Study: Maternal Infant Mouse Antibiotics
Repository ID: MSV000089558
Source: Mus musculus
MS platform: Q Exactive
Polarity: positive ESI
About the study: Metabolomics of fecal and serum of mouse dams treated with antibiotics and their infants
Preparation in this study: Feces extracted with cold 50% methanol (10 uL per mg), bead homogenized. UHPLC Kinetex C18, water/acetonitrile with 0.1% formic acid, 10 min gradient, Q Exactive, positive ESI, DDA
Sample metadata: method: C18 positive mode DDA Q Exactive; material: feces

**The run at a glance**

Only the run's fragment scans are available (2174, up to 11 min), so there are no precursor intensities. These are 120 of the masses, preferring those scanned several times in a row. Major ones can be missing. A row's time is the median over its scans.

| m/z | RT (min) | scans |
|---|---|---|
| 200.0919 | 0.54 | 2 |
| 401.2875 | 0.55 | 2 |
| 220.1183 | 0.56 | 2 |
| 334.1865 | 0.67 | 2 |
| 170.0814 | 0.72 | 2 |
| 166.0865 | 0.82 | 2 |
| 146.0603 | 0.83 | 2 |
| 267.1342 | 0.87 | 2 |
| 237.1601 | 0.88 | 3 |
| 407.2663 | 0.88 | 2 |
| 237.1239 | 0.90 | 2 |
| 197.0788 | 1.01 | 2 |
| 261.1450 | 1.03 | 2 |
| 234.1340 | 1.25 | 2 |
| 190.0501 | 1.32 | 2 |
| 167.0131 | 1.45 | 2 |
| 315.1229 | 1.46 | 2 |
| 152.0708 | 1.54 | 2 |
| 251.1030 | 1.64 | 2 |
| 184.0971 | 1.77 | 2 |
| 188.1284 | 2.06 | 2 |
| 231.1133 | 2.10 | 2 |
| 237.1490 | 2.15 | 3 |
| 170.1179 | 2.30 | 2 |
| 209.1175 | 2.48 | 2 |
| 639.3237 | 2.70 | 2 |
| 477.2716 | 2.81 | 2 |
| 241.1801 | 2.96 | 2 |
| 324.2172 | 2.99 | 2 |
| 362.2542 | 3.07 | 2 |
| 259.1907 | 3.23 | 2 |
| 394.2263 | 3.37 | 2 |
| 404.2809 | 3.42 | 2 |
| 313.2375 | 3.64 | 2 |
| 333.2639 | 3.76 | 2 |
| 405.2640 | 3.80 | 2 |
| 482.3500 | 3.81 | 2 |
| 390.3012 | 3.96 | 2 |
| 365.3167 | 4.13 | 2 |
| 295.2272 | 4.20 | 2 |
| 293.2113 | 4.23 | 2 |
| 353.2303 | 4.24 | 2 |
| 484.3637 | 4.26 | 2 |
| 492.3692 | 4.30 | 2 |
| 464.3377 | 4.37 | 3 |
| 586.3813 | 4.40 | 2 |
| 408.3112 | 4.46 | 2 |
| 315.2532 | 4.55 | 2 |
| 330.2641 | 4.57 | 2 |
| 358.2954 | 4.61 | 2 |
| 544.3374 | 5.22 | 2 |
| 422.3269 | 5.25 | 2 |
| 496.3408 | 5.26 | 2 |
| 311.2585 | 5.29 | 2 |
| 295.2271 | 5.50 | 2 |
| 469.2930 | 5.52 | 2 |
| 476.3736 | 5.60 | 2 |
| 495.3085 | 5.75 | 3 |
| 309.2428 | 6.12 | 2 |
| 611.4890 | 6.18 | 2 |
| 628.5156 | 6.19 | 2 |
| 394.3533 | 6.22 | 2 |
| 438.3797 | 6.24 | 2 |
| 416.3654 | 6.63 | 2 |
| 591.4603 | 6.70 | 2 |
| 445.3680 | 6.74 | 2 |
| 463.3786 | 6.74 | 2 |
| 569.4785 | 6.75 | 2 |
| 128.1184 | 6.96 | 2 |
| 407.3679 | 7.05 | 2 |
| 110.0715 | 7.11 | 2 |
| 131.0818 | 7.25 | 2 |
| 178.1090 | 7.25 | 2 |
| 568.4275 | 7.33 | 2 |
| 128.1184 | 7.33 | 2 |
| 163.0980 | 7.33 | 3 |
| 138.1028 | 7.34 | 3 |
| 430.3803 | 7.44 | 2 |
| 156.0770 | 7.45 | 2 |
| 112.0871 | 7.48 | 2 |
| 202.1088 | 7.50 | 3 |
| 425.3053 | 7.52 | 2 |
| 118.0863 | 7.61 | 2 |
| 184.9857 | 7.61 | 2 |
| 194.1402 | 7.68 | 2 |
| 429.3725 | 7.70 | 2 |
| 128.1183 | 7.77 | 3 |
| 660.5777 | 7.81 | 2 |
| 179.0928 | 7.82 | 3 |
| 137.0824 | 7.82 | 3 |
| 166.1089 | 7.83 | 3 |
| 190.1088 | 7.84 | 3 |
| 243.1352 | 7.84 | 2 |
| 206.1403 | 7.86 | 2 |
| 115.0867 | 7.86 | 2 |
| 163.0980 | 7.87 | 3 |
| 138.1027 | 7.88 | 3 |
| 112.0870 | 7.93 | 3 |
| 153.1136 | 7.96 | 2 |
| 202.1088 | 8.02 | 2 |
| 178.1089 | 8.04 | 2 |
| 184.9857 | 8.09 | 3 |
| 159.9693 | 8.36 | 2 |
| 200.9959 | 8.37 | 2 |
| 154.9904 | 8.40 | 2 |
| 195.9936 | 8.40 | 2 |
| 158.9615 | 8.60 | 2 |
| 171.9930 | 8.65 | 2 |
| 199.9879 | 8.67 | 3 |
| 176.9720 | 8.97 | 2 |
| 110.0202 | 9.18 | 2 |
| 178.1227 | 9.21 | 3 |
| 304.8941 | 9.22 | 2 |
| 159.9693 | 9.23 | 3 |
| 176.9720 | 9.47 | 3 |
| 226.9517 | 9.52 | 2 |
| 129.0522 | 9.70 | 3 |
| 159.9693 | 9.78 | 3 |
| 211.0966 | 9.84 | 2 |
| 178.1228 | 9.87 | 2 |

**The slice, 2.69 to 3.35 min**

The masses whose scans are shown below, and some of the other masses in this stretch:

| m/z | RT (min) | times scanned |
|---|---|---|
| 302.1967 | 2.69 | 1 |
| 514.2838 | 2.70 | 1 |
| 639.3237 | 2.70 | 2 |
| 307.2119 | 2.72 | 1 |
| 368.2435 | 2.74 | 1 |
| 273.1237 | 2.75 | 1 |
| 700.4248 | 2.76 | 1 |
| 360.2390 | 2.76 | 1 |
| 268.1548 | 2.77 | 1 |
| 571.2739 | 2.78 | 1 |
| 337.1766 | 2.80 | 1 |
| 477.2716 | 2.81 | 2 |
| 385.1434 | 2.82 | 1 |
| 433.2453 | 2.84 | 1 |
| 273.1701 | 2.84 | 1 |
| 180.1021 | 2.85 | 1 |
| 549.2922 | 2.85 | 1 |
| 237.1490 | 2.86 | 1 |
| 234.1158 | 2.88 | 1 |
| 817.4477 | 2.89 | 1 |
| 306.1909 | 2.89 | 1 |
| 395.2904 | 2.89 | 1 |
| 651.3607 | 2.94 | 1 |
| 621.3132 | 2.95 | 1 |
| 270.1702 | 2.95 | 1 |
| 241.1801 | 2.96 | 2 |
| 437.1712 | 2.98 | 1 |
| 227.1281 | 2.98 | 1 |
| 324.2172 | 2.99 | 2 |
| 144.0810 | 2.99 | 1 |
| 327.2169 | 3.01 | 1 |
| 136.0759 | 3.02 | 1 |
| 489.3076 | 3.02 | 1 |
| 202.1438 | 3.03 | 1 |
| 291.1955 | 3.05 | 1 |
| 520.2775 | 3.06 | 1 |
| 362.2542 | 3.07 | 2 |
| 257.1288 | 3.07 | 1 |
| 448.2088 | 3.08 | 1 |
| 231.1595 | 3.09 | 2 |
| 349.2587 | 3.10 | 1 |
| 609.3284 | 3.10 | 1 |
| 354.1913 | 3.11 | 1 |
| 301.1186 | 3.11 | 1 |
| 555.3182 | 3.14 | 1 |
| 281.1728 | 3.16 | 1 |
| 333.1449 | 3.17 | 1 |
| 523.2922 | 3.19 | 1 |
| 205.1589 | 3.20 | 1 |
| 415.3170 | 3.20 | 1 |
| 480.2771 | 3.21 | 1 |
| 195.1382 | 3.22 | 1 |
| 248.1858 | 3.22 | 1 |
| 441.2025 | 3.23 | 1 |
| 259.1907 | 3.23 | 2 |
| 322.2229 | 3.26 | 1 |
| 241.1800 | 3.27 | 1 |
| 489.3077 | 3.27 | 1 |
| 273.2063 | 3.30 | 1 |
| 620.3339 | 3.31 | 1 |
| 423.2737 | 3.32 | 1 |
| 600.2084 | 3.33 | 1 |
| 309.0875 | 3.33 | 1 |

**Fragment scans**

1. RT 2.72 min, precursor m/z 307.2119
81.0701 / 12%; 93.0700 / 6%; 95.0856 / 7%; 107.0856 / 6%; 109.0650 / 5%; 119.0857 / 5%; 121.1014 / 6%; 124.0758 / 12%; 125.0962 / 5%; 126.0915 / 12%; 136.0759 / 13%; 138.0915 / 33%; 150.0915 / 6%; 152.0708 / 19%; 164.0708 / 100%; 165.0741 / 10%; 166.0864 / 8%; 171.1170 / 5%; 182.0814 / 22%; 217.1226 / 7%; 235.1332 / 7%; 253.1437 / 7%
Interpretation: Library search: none. No formula scored well. Low-mass fragments fit 152.0708 C8H10NO2+, 150.0915 C9H12NO+, 138.0915 C8H12NO+, 136.0759 C8H10NO+, 126.0915 C7H12NO+, 124.0758 C7H10NO+, 107.0856 C8H11+, 95.0856 C7H11+, 93.0700 C7H9+, 81.0701 C6H9+.

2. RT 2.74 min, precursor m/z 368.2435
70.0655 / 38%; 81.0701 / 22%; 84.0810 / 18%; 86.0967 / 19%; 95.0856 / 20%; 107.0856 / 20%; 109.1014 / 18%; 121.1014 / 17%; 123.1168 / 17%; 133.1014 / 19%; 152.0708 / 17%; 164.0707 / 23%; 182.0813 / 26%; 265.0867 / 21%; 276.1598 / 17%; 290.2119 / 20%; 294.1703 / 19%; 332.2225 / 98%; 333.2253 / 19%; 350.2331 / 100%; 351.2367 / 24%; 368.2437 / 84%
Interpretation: Composition C20H34NO5+; not identified further.
Annotated peaks: 368.2437 C20H34NO5+ precursor | 350.2331 C20H32NO4+ (loss of H2O) | 332.2225 C20H30NO3+ (loss of 2 H2O) | 294.1703 C16H24NO4+ (loss of C4H10O) | 290.2119 C18H28NO2+ (loss of C2H6O3) | 182.0813 C9H12NO3+ | 164.0707 C9H10NO2+ | 152.0708 C8H10NO2+ | 123.1168 C9H15+ | 109.1014 C8H13+ | 107.0856 C8H11+ | 95.0856 C7H11+ | 86.0967 C5H12N+ | 84.0810 C5H10N+ | 81.0701 C6H9+ | 70.0655 C4H8N+

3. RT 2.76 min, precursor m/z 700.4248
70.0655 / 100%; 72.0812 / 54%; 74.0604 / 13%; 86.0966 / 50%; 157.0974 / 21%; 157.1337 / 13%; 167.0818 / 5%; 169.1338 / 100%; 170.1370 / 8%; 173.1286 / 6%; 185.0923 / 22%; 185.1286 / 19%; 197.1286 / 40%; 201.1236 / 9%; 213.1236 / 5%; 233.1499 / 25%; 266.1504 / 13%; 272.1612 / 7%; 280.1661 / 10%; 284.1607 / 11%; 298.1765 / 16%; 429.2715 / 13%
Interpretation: Likely formula C32H57N7O10 ([M+H]+, ion C32H58N7O10+).
Annotated peaks: 429.2715 C20H37N4O6+ | 298.1765 C14H24N3O4+ | 284.1607 C13H22N3O4+ | 280.1661 C14H22N3O3+ | 266.1504 C13H20N3O3+ | 233.1499 C10H21N2O4+ | 213.1236 C10H17N2O3+ | 201.1236 C9H17N2O3+ | 197.1286 C10H17N2O2+ | 185.1286 C9H17N2O2+ | 185.0923 C8H13N2O3+ | 173.1286 C8H17N2O2+ | 169.1338 C9H17N2O+ | 167.0818 C8H11N2O2+ | 157.1337 C8H17N2O+ | 157.0974 C7H13N2O2+ | 86.0966 C5H12N+ | 74.0604 C3H8NO+ | 72.0812 C4H10N+ | 70.0655 C4H8N+

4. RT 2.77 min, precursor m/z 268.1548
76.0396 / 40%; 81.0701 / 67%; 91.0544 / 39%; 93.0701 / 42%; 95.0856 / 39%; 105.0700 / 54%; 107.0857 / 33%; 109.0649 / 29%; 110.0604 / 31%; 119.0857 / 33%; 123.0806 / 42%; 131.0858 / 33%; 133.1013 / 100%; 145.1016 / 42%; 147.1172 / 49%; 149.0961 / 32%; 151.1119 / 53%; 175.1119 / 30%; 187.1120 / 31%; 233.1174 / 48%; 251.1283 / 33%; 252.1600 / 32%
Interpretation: Best ion formula, uncertain: C14H22NO4+. Another ion of the same compound would help confirm this.
Annotated peaks: 251.1283 C14H19O4+ (loss of NH3) | 233.1174 C14H17O3+ (loss of H2O + NH3) | 187.1120 C13H15O+ | 175.1119 C12H15O+ (loss of C2H7NO3) | 151.1119 C10H15O+ | 149.0961 C10H13O+ | 147.1172 C11H15+ | 145.1016 C11H13+ | 131.0858 C10H11+ | 123.0806 C8H11O+ | 119.0857 C9H11+ | 110.0604 C6H8NO+ | 109.0649 C7H9O+ | 107.0857 C8H11+ | 105.0700 C8H9+ | 95.0856 C7H11+ | 93.0701 C7H9+ | 91.0544 C7H7+ | 81.0701 C6H9+ | 76.0396 C2H6NO2+

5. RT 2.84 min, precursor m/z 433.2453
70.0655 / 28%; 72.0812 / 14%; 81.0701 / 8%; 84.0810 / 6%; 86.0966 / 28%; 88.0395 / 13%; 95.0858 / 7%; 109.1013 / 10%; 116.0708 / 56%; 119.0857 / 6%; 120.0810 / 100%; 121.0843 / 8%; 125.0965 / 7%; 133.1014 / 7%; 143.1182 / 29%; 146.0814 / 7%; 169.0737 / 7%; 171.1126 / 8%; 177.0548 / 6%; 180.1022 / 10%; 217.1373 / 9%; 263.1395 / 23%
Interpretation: Likely formula C22H32N4O5 ([M+H]+, ion C22H33N4O5+).
Annotated peaks: 263.1395 C14H19N2O3+ | 180.1022 C10H14NO2+ | 177.0548 C10H9O3+ | 171.1126 C8H15N2O2+ | 146.0814 C6H12NO3+ | 143.1182 C7H15N2O+ | 125.0965 C8H13O+ | 120.0810 C8H10N+ | 119.0857 C9H11+ | 116.0708 C5H10NO2+ | 109.1013 C8H13+ | 95.0858 C7H11+ | 88.0395 C3H6NO2+ | 86.0966 C5H12N+ | 84.0810 C5H10N+ | 81.0701 C6H9+ | 72.0812 C4H10N+ | 70.0655 C4H8N+
Structure candidates for C22H32N4O5 [M+H]+, most likely first: CC(N)C(=O)NC(C(=O)NC(Cc1ccccc1)C(=O)N1CCCC1C(=O)O)C(C)C (in silico) (0.14) | something else (0.86)

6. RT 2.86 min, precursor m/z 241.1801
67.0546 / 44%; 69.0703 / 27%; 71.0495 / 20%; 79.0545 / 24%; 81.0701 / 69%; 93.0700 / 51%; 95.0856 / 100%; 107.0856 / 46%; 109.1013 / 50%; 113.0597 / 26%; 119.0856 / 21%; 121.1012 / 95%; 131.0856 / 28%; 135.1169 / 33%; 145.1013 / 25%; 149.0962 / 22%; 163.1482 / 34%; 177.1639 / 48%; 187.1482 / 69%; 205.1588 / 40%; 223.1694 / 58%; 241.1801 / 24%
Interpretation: Composition C14H25O3+; not identified further.
Annotated peaks: 241.1801 C14H25O3+ precursor | 223.1694 C14H23O2+ (loss of H2O) | 205.1588 C14H21O+ (loss of 2 H2O) | 187.1482 C14H19+ (loss of 3 H2O) | 177.1639 C13H21+ (loss of CH2O2 + H2O) | 163.1482 C12H19+ (loss of C2H6O3) | 145.1013 C11H13+ | 131.0856 C10H11+ | 119.0856 C9H11+ | 113.0597 C6H9O2+ | 109.1013 C8H13+ | 107.0856 C8H11+ | 95.0856 C7H11+ | 93.0700 C7H9+ | 81.0701 C6H9+ | 79.0545 C6H7+ | 71.0495 C4H7O+ | 69.0703 C5H9+ | 67.0546 C5H7+

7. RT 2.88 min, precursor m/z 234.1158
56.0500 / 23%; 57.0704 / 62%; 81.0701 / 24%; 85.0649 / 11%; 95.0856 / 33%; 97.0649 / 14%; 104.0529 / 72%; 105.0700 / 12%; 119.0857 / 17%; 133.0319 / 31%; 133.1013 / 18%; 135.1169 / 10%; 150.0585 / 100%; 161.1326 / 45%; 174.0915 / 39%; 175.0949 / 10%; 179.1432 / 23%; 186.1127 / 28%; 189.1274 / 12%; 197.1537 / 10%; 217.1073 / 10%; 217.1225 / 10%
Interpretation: Likely formula C10H19NO3S ([M+H]+, ion C10H20NO3S+). Likely class: Carboxylic acids and derivatives.
Annotated peaks: 186.1127 C9H16NO3+ (loss of CH4S) | 150.0585 C5H12NO2S+ (loss of C5H8O) | 133.0319 C5H9O2S+ | 119.0857 C9H11+ | 105.0700 C8H9+ | 104.0529 C4H10NS+ | 97.0649 C6H9O+ | 95.0856 C7H11+ | 85.0649 C5H9O+ | 81.0701 C6H9+ | 57.0704 C4H9+ | 56.0500 C3H6N+

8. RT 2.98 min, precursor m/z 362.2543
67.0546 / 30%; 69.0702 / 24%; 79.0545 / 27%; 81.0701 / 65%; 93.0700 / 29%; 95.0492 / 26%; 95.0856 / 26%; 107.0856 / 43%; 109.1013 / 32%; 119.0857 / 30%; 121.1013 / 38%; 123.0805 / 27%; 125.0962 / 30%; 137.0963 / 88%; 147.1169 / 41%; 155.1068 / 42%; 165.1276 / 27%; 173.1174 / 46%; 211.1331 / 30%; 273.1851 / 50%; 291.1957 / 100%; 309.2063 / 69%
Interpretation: Likely formula C18H32O6 ([M+NH4]+, ion C18H36NO6+).
Annotated peaks: 309.2063 C18H29O4+ (loss of 2 H2O + NH3) | 291.1957 C18H27O3+ | 273.1851 C18H25O2+ | 173.1174 C9H17O3+ | 165.1276 C11H17O+ | 155.1068 C9H15O2+ | 147.1169 C11H15+ | 137.0963 C9H13O+ | 125.0962 C8H13O+ | 123.0805 C8H11O+ | 119.0857 C9H11+ | 109.1013 C8H13+ | 107.0856 C8H11+ | 95.0856 C7H11+ | 95.0492 C6H7O+ | 93.0700 C7H9+ | 81.0701 C6H9+ | 79.0545 C6H7+ | 69.0702 C5H9+ | 67.0546 C5H7+
Structure candidates for C18H32O6 [M+NH4]+, most likely first: delta14-10-PhytoF, CCC(O)C=CC1OC(C(O)CCCCCCCC(=O)O)CC1O (0.13) | delta14-9-PhytoF, CCC(O)C=CC(O)C1CC(O)C(CCCCCCCC(=O)O)O1 (0.09) | delta10-13-PhytoF, CCC1OC(C(O)C=CC(O)CCCCCCCC(=O)O)CC1O (0.04) | FA 18:2+4O, CCC(O)C1CC(O)C(C=CC(O)CCCCCCCC(=O)O)O1 (0.04) | something else (0.70)

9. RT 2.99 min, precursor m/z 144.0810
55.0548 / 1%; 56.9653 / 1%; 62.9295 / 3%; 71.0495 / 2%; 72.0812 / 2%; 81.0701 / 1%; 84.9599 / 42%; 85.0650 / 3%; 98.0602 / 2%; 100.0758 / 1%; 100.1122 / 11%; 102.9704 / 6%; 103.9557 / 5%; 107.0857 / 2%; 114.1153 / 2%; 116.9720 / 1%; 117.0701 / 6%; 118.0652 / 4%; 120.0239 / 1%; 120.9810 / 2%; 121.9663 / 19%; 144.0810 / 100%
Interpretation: Best ion formula, uncertain: C10H10N+. This spectrum alone may not be enough to confirm it.

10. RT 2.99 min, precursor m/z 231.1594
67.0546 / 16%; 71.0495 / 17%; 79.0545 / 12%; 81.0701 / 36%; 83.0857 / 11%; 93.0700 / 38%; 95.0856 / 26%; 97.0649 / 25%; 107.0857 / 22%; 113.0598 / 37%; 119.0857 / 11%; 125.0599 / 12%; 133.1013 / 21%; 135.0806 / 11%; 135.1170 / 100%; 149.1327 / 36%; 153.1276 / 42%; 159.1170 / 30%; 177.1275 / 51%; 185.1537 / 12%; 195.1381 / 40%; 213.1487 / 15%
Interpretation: Likely formula C12H22O4 ([M+H]+, ion C12H23O4+).
Annotated peaks: 213.1487 C12H21O3+ (loss of H2O) | 195.1381 C12H19O2+ (loss of 2 H2O) | 185.1537 C11H21O2+ (loss of CH2O2) | 177.1275 C12H17O+ (loss of 3 H2O) | 159.1170 C12H15+ | 153.1276 C10H17O+ (loss of C2H6O3) | 149.1327 C11H17+ | 135.0806 C9H11O+ | 125.0599 C7H9O2+ | 119.0857 C9H11+ | 113.0598 C6H9O2+ | 107.0857 C8H11+ | 97.0649 C6H9O+ | 95.0856 C7H11+ | 93.0700 C7H9+ | 83.0857 C6H11+ | 81.0701 C6H9+ | 79.0545 C6H7+ | 71.0495 C4H7O+ | 67.0546 C5H7+

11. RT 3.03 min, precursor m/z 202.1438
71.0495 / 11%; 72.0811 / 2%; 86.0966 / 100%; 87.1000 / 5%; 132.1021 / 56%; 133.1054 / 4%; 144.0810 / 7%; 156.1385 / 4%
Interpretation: Likely formula C10H19NO3 ([M+H]+, ion C10H20NO3+). Likely class: Carboxylic acids and derivatives.
Annotated peaks: 156.1385 C9H18NO+ (loss of CH2O2) | 132.1021 C6H14NO2+ (loss of C4H6O) | 86.0966 C5H12N+ | 71.0495 C4H7O+

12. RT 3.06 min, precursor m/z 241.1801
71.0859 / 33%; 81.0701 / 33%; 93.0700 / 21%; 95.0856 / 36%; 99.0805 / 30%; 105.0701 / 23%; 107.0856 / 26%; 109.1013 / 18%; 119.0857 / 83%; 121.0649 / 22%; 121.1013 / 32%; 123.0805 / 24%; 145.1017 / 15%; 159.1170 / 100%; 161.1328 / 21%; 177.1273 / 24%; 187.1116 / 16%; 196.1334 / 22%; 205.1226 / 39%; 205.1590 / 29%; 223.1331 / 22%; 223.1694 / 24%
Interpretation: Likely formula C14H24O3 ([M+H]+, ion C14H25O3+).
Annotated peaks: 223.1694 C14H23O2+ (loss of H2O) | 205.1590 C14H21O+ (loss of 2 H2O) | 177.1273 C12H17O+ | 161.1328 C12H17+ | 159.1170 C12H15+ | 145.1017 C11H13+ | 123.0805 C8H11O+ | 121.0649 C8H9O+ | 119.0857 C9H11+ | 109.1013 C8H13+ | 107.0856 C8H11+ | 105.0701 C8H9+ | 99.0805 C6H11O+ | 95.0856 C7H11+ | 93.0700 C7H9+ | 81.0701 C6H9+ | 71.0859 C5H11+

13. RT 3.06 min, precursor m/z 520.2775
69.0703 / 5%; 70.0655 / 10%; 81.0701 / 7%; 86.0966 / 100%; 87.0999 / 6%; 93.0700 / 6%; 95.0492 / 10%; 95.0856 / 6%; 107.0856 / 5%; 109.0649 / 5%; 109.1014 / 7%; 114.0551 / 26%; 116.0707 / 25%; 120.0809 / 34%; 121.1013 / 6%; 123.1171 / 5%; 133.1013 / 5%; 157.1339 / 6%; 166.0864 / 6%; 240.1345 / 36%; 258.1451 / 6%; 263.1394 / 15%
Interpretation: Likely formula C25H37N5O7 ([M+H]+, ion C25H38N5O7+).
Annotated peaks: 263.1394 C14H19N2O3+ | 258.1451 C11H20N3O4+ | 240.1345 C11H18N3O3+ | 166.0864 C9H12NO2+ | 157.1339 C8H17N2O+ | 123.1171 C9H15+ | 120.0809 C8H10N+ | 116.0707 C5H10NO2+ | 114.0551 C5H8NO2+ | 109.1014 C8H13+ | 109.0649 C7H9O+ | 107.0856 C8H11+ | 95.0856 C7H11+ | 95.0492 C6H7O+ | 93.0700 C7H9+ | 86.0966 C5H12N+ | 81.0701 C6H9+ | 70.0655 C4H8N+ | 69.0703 C5H9+

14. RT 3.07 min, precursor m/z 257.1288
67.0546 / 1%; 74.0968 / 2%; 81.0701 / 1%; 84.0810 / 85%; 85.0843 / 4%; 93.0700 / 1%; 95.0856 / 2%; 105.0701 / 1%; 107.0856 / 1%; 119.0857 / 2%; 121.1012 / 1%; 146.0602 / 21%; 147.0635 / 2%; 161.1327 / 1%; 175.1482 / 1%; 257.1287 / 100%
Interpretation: Composition C15H17N2O2+; not identified further.
Annotated peaks: 257.1287 C15H17N2O2+ precursor | 146.0602 C9H8NO+ | 84.0810 C5H10N+

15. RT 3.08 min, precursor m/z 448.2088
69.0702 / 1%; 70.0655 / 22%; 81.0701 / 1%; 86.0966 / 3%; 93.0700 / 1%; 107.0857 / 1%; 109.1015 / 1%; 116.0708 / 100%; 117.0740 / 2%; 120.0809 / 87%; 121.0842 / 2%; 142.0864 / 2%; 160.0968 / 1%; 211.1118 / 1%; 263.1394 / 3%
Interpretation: Likely formula C22H29N3O7 ([M+H]+, ion C22H30N3O7+).
Annotated peaks: 120.0809 C8H10N+ | 116.0708 C5H10NO2+ | 70.0655 C4H8N+

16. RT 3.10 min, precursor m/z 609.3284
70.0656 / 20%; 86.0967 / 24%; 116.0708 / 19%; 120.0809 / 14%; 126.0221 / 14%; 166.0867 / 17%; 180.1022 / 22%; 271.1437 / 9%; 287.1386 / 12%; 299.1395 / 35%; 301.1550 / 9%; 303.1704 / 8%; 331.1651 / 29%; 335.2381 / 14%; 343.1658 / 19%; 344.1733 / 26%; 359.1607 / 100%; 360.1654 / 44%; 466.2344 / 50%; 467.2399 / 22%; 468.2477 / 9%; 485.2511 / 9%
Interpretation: Likely formula C33H44N4O7 ([M+H]+, ion C33H45N4O7+). Likely class: Tetrapyrroles and derivatives.
Annotated peaks: 466.2344 C26H32N3O5+ | 359.1607 C19H23N2O5+ | 344.1733 C19H24N2O4+• | 343.1658 C19H23N2O4+ | 335.2381 C24H31O+ | 331.1651 C18H23N2O4+ | 303.1704 C17H23N2O3+ | 301.1550 C17H21N2O3+ | 299.1395 C17H19N2O3+ | 287.1386 C16H19N2O3+ | 271.1437 C16H19N2O2+ | 180.1022 C10H14NO2+ | 166.0867 C9H12NO2+ | 120.0809 C8H10N+ | 116.0708 C5H10NO2+ | 86.0967 C5H12N+ | 70.0656 C4H8N+

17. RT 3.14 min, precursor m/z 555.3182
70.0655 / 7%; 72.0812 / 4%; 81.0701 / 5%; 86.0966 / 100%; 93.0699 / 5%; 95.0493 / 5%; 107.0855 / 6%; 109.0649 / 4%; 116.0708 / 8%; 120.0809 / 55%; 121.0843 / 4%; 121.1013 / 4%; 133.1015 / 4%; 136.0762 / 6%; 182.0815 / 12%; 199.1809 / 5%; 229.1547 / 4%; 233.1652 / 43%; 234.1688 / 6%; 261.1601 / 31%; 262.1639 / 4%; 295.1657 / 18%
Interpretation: Composition C30H43N4O6+; not identified further.
Annotated peaks: 295.1657 C15H23N2O4+ | 261.1601 C15H21N2O2+ | 233.1652 C14H21N2O+ | 199.1809 C11H23N2O+ | 182.0815 C9H12NO3+ | 136.0762 C8H10NO+ | 120.0809 C8H10N+ | 116.0708 C5H10NO2+ | 107.0855 C8H11+ | 95.0493 C6H7O+ | 93.0699 C7H9+ | 86.0966 C5H12N+ | 81.0701 C6H9+ | 70.0655 C4H8N+

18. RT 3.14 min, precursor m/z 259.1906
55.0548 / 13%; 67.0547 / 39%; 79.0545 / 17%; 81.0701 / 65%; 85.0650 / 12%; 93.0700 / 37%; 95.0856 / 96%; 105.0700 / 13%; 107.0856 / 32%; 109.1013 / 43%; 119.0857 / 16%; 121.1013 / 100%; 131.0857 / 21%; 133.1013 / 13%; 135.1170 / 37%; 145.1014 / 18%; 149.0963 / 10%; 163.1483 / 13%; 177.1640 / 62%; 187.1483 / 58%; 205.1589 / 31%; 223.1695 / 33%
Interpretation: Likely formula C14H26O4 ([M+H]+, ion C14H27O4+).
Annotated peaks: 223.1695 C14H23O2+ (loss of 2 H2O) | 205.1589 C14H21O+ (loss of 3 H2O) | 187.1483 C14H19+ | 177.1640 C13H21+ | 163.1483 C12H19+ | 145.1014 C11H13+ | 131.0857 C10H11+ | 119.0857 C9H11+ | 109.1013 C8H13+ | 107.0856 C8H11+ | 105.0700 C8H9+ | 95.0856 C7H11+ | 93.0700 C7H9+ | 85.0650 C5H9O+ | 81.0701 C6H9+ | 79.0545 C6H7+ | 67.0547 C5H7+ | 55.0548 C4H7+

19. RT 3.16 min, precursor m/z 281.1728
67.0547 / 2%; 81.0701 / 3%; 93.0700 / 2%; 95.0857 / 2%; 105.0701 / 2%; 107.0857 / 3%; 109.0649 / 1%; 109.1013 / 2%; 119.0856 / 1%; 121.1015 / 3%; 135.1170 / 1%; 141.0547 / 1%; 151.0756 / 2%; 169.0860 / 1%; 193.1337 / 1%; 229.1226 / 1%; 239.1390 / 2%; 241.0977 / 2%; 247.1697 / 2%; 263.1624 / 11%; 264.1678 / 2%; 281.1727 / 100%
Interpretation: Appears at about the same time as scan 18, and the two masses fit one molecule, C14H26O4, as [M+H]+ there and [M+Na]+ here. That would make the ion C14H26NaO4+.
Annotated peaks: 281.1727 C14H26NaO4+ precursor | 263.1624 C14H24NaO3+ (loss of H2O) | 169.0860 C9H13O3+ | 151.0756 C9H11O2+ | 141.0547 C7H9O3+ | 119.0856 C9H11+ | 109.1013 C8H13+ | 109.0649 C7H9O+ | 107.0857 C8H11+ | 105.0701 C8H9+ | 95.0857 C7H11+ | 93.0700 C7H9+ | 81.0701 C6H9+ | 67.0547 C5H7+

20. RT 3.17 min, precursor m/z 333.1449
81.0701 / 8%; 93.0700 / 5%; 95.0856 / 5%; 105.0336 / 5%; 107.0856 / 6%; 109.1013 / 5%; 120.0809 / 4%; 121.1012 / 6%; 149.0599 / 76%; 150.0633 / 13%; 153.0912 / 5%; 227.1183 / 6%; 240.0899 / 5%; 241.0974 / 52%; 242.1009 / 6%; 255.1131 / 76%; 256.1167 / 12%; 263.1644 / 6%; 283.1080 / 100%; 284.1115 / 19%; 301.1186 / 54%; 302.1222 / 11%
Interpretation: Likely formula C17H20N2O5 ([M+H]+, ion C17H21N2O5+).
Annotated peaks: 301.1186 C16H17N2O4+ (loss of CH4O) | 283.1080 C16H15N2O3+ | 255.1131 C15H15N2O2+ (loss of C2H6O3) | 241.0974 C14H13N2O2+ (loss of C3H8O3) | 227.1183 C14H15N2O+ | 153.0912 C9H13O2+ | 149.0599 C9H9O2+ | 120.0809 C8H10N+ | 109.1013 C8H13+ | 107.0856 C8H11+ | 105.0336 C7H5O+ | 95.0856 C7H11+ | 93.0700 C7H9+ | 81.0701 C6H9+

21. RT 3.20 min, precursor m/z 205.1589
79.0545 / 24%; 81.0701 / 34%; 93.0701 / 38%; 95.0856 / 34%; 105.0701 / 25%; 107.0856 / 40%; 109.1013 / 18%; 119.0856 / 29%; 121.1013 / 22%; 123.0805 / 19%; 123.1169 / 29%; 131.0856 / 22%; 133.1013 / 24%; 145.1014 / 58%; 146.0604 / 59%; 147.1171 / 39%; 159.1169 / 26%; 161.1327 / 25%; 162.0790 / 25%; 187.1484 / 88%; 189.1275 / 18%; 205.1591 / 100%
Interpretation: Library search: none. No formula scored well. Precursor loses H2O to 187.1484, C2H6O to 159.1169. Low-mass fragments fit 161.1327 C12H17+, 159.1169 C12H15+, 147.1171 C11H15+, 145.1014 C11H13+, 131.0856 C10H11+, 123.1169 C9H15+, 123.0805 C8H11O+, 119.0856 C9H11+, 109.1013 C8H13+, 107.0856 C8H11+, 105.0701 C8H9+, 95.0856 C7H11+, 93.0701 C7H9+, 81.0701 C6H9+, 79.0545 C6H7+.

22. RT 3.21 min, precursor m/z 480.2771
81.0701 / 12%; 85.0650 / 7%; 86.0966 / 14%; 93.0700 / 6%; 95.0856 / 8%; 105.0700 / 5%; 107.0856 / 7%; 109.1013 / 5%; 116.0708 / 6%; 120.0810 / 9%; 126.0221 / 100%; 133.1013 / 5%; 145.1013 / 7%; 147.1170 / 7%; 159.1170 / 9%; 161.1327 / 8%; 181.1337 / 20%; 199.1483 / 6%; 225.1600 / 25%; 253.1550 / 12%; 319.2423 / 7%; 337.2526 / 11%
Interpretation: Composition C26H42NO5S+; not identified further. Likely class: Steroids and steroid derivatives. A better scan would help confirm this.
Annotated peaks: 337.2526 C24H33O+ | 319.2423 C24H31+ | 199.1483 C15H19+ | 161.1327 C12H17+ | 159.1170 C12H15+ | 147.1170 C11H15+ | 145.1013 C11H13+ | 126.0221 C2H8NO3S+ | 120.0810 C8H10N+ | 116.0708 C5H10NO2+ | 109.1013 C8H13+ | 107.0856 C8H11+ | 105.0700 C8H9+ | 95.0856 C7H11+ | 93.0700 C7H9+ | 86.0966 C5H12N+ | 85.0650 C5H9O+ | 81.0701 C6H9+

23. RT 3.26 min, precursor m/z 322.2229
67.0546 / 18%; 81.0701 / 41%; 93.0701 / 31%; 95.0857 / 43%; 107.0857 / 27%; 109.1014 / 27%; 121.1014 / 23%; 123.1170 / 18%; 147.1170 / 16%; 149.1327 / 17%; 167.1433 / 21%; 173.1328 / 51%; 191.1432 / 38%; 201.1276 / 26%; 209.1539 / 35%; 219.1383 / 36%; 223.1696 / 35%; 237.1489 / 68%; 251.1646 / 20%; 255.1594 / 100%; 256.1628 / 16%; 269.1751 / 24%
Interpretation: Likely formula C15H28O6 ([M+NH4]+, ion C15H32NO6+).
Annotated peaks: 269.1751 C15H25O4+ (loss of 2 H2O + NH3) | 255.1594 C14H23O4+ | 251.1646 C15H23O3+ | 237.1489 C14H21O3+ | 223.1696 C14H23O2+ | 219.1383 C14H19O2+ | 209.1539 C13H21O2+ | 191.1432 C13H19O+ | 173.1328 C13H17+ | 167.1433 C11H19O+ | 149.1327 C11H17+ | 147.1170 C11H15+ | 123.1170 C9H15+ | 109.1014 C8H13+ | 107.0857 C8H11+ | 95.0857 C7H11+ | 93.0701 C7H9+ | 81.0701 C6H9+ | 67.0546 C5H7+

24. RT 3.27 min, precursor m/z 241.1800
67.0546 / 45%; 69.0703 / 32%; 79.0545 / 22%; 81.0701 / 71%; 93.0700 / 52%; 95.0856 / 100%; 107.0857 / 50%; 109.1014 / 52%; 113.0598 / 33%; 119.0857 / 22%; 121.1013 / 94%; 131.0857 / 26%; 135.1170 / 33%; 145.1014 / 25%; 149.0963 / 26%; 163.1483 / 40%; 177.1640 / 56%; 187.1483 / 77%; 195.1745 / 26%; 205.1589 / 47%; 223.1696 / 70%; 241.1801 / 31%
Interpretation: Comes out with scan 18, and the two masses fit one molecule, C14H26O4, as [M+H]+ there and [M+H-H2O]+ here. That would make the ion C14H25O3+.
Annotated peaks: 241.1801 C14H25O3+ precursor | 223.1696 C14H23O2+ (loss of H2O) | 205.1589 C14H21O+ (loss of 2 H2O) | 195.1745 C13H23O+ (loss of CH2O2) | 187.1483 C14H19+ (loss of 3 H2O) | 177.1640 C13H21+ (loss of CH2O2 + H2O) | 163.1483 C12H19+ (loss of C2H6O3) | 145.1014 C11H13+ | 131.0857 C10H11+ | 119.0857 C9H11+ | 113.0598 C6H9O2+ | 109.1014 C8H13+ | 107.0857 C8H11+ | 95.0856 C7H11+ | 93.0700 C7H9+ | 81.0701 C6H9+ | 79.0545 C6H7+ | 69.0703 C5H9+ | 67.0546 C5H7+

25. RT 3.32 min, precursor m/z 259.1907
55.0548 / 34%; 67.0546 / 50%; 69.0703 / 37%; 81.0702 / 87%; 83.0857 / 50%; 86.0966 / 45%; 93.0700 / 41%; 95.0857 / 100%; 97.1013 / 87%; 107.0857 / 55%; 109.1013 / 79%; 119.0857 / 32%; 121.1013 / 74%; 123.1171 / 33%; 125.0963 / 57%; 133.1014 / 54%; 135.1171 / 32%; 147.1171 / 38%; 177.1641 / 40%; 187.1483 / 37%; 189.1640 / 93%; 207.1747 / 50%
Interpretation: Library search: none. No formula scored well. Low-mass fragments fit 125.0963 C8H13O+, 123.1171 C9H15+, 109.1013 C8H13+, 97.1013 C7H13+, 95.0857 C7H11+, 86.0966 C5H12N+, 83.0857 C6H11+, 81.0702 C6H9+, 69.0703 C5H9+, 67.0546 C5H7+, 55.0548 C4H7+. Often a marker: 86.0966 (leucine or isoleucine immonium); isomers are possible.

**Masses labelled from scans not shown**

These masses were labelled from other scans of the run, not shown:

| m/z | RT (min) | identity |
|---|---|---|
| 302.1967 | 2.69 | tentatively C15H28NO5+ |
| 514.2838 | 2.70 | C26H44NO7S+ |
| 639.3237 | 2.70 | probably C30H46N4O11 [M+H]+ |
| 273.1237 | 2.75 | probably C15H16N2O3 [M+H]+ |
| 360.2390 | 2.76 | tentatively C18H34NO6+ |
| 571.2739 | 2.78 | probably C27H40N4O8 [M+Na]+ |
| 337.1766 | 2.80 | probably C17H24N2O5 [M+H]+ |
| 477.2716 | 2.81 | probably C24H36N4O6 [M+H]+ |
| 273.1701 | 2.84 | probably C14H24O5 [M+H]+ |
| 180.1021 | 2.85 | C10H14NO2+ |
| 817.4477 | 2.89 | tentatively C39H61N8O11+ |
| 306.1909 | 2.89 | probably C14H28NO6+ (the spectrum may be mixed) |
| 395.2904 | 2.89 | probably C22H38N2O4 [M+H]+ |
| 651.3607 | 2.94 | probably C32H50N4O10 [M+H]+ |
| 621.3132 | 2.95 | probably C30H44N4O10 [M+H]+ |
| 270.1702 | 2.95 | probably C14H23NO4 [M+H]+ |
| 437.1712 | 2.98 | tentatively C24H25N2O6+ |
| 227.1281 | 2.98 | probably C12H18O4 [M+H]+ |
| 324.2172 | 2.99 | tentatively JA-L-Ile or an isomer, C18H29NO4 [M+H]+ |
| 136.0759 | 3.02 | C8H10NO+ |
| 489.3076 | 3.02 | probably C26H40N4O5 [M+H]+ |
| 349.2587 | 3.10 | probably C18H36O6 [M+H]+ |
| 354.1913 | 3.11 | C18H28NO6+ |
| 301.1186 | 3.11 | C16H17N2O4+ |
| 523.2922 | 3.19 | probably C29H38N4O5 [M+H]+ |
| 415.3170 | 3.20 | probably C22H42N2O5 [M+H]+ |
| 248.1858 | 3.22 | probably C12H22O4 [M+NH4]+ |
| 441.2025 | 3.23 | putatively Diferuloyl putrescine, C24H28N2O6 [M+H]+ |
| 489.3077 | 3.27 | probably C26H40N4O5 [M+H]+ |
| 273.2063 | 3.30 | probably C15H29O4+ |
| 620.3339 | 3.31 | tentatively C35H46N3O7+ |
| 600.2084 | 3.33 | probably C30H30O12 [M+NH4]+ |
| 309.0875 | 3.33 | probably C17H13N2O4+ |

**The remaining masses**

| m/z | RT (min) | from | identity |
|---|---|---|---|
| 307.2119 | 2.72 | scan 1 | unknown |
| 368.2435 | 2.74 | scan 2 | C20H34NO5+ |
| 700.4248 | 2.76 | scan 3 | probably C32H57N7O10 [M+H]+ |
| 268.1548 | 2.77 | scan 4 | tentatively C14H22NO4+ |
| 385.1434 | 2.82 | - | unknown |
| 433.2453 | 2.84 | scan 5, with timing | probably C22H32N4O5 [M+H]+, though it may just be [M+K]+ of the molecule that gives 395.2904 (C22H38N2O4) |
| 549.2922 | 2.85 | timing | probably [M+H]+ of the molecule that gives 571.2739 (C27H40N4O8) |
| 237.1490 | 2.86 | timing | probably [M+H-2H2O]+ of the molecule that gives 273.1701 (C14H24O5) |
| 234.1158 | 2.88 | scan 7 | probably C10H19NO3S [M+H]+ |
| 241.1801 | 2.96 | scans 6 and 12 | probably C14H24O3 [M+H]+ |
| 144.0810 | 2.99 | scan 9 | tentatively C10H10N+ |
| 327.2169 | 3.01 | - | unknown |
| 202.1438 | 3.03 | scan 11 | probably C10H19NO3 [M+H]+ |
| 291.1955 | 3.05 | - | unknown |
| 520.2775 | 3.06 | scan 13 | probably C25H37N5O7 [M+H]+ |
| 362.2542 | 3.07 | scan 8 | probably C18H32O6 [M+NH4]+ |
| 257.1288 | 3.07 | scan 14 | C15H17N2O2+ |
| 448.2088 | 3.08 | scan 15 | probably C22H29N3O7 [M+H]+ |
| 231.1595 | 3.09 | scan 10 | probably C12H22O4 [M+H]+ |
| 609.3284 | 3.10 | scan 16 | probably C33H44N4O7 [M+H]+ |
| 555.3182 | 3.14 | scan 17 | C30H43N4O6+ |
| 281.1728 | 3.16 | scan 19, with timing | probably [M+Na]+ of the molecule that gives 259.1907 (C14H26O4) |
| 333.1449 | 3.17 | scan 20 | probably C17H20N2O5 [M+H]+ |
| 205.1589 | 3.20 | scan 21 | unknown |
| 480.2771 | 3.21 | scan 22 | probably C26H42NO5S+ |
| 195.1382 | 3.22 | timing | probably [M+H-2H2O]+ of the molecule that gives 248.1858 (C12H22O4) |
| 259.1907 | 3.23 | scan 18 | probably C14H26O4 [M+H]+ |
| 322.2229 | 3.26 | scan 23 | probably C15H28O6 [M+NH4]+ |
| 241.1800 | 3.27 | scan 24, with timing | probably [M+H-H2O]+ of the molecule that gives 259.1907 (C14H26O4) |
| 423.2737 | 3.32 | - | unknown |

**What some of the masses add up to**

- At 2.78 min, 2 masses probably come from one molecule, C27H40N4O8: 571.2739 [M+Na]+ and 549.2922 [M+H]+.
- At 2.84 min, 2 masses probably come from one molecule, C14H24O5: 273.1701 [M+H]+ and 237.1490 [M+H-2H2O]+.
- At 3.22 min, 2 masses probably come from one molecule, C12H22O4: 248.1858 [M+NH4]+ and 195.1382 [M+H-2H2O]+.
- At 3.23 min, 3 masses probably come from one molecule, C14H26O4: 259.1907 [M+H]+, 281.1728 [M+Na]+ and 241.1800 [M+H-H2O]+.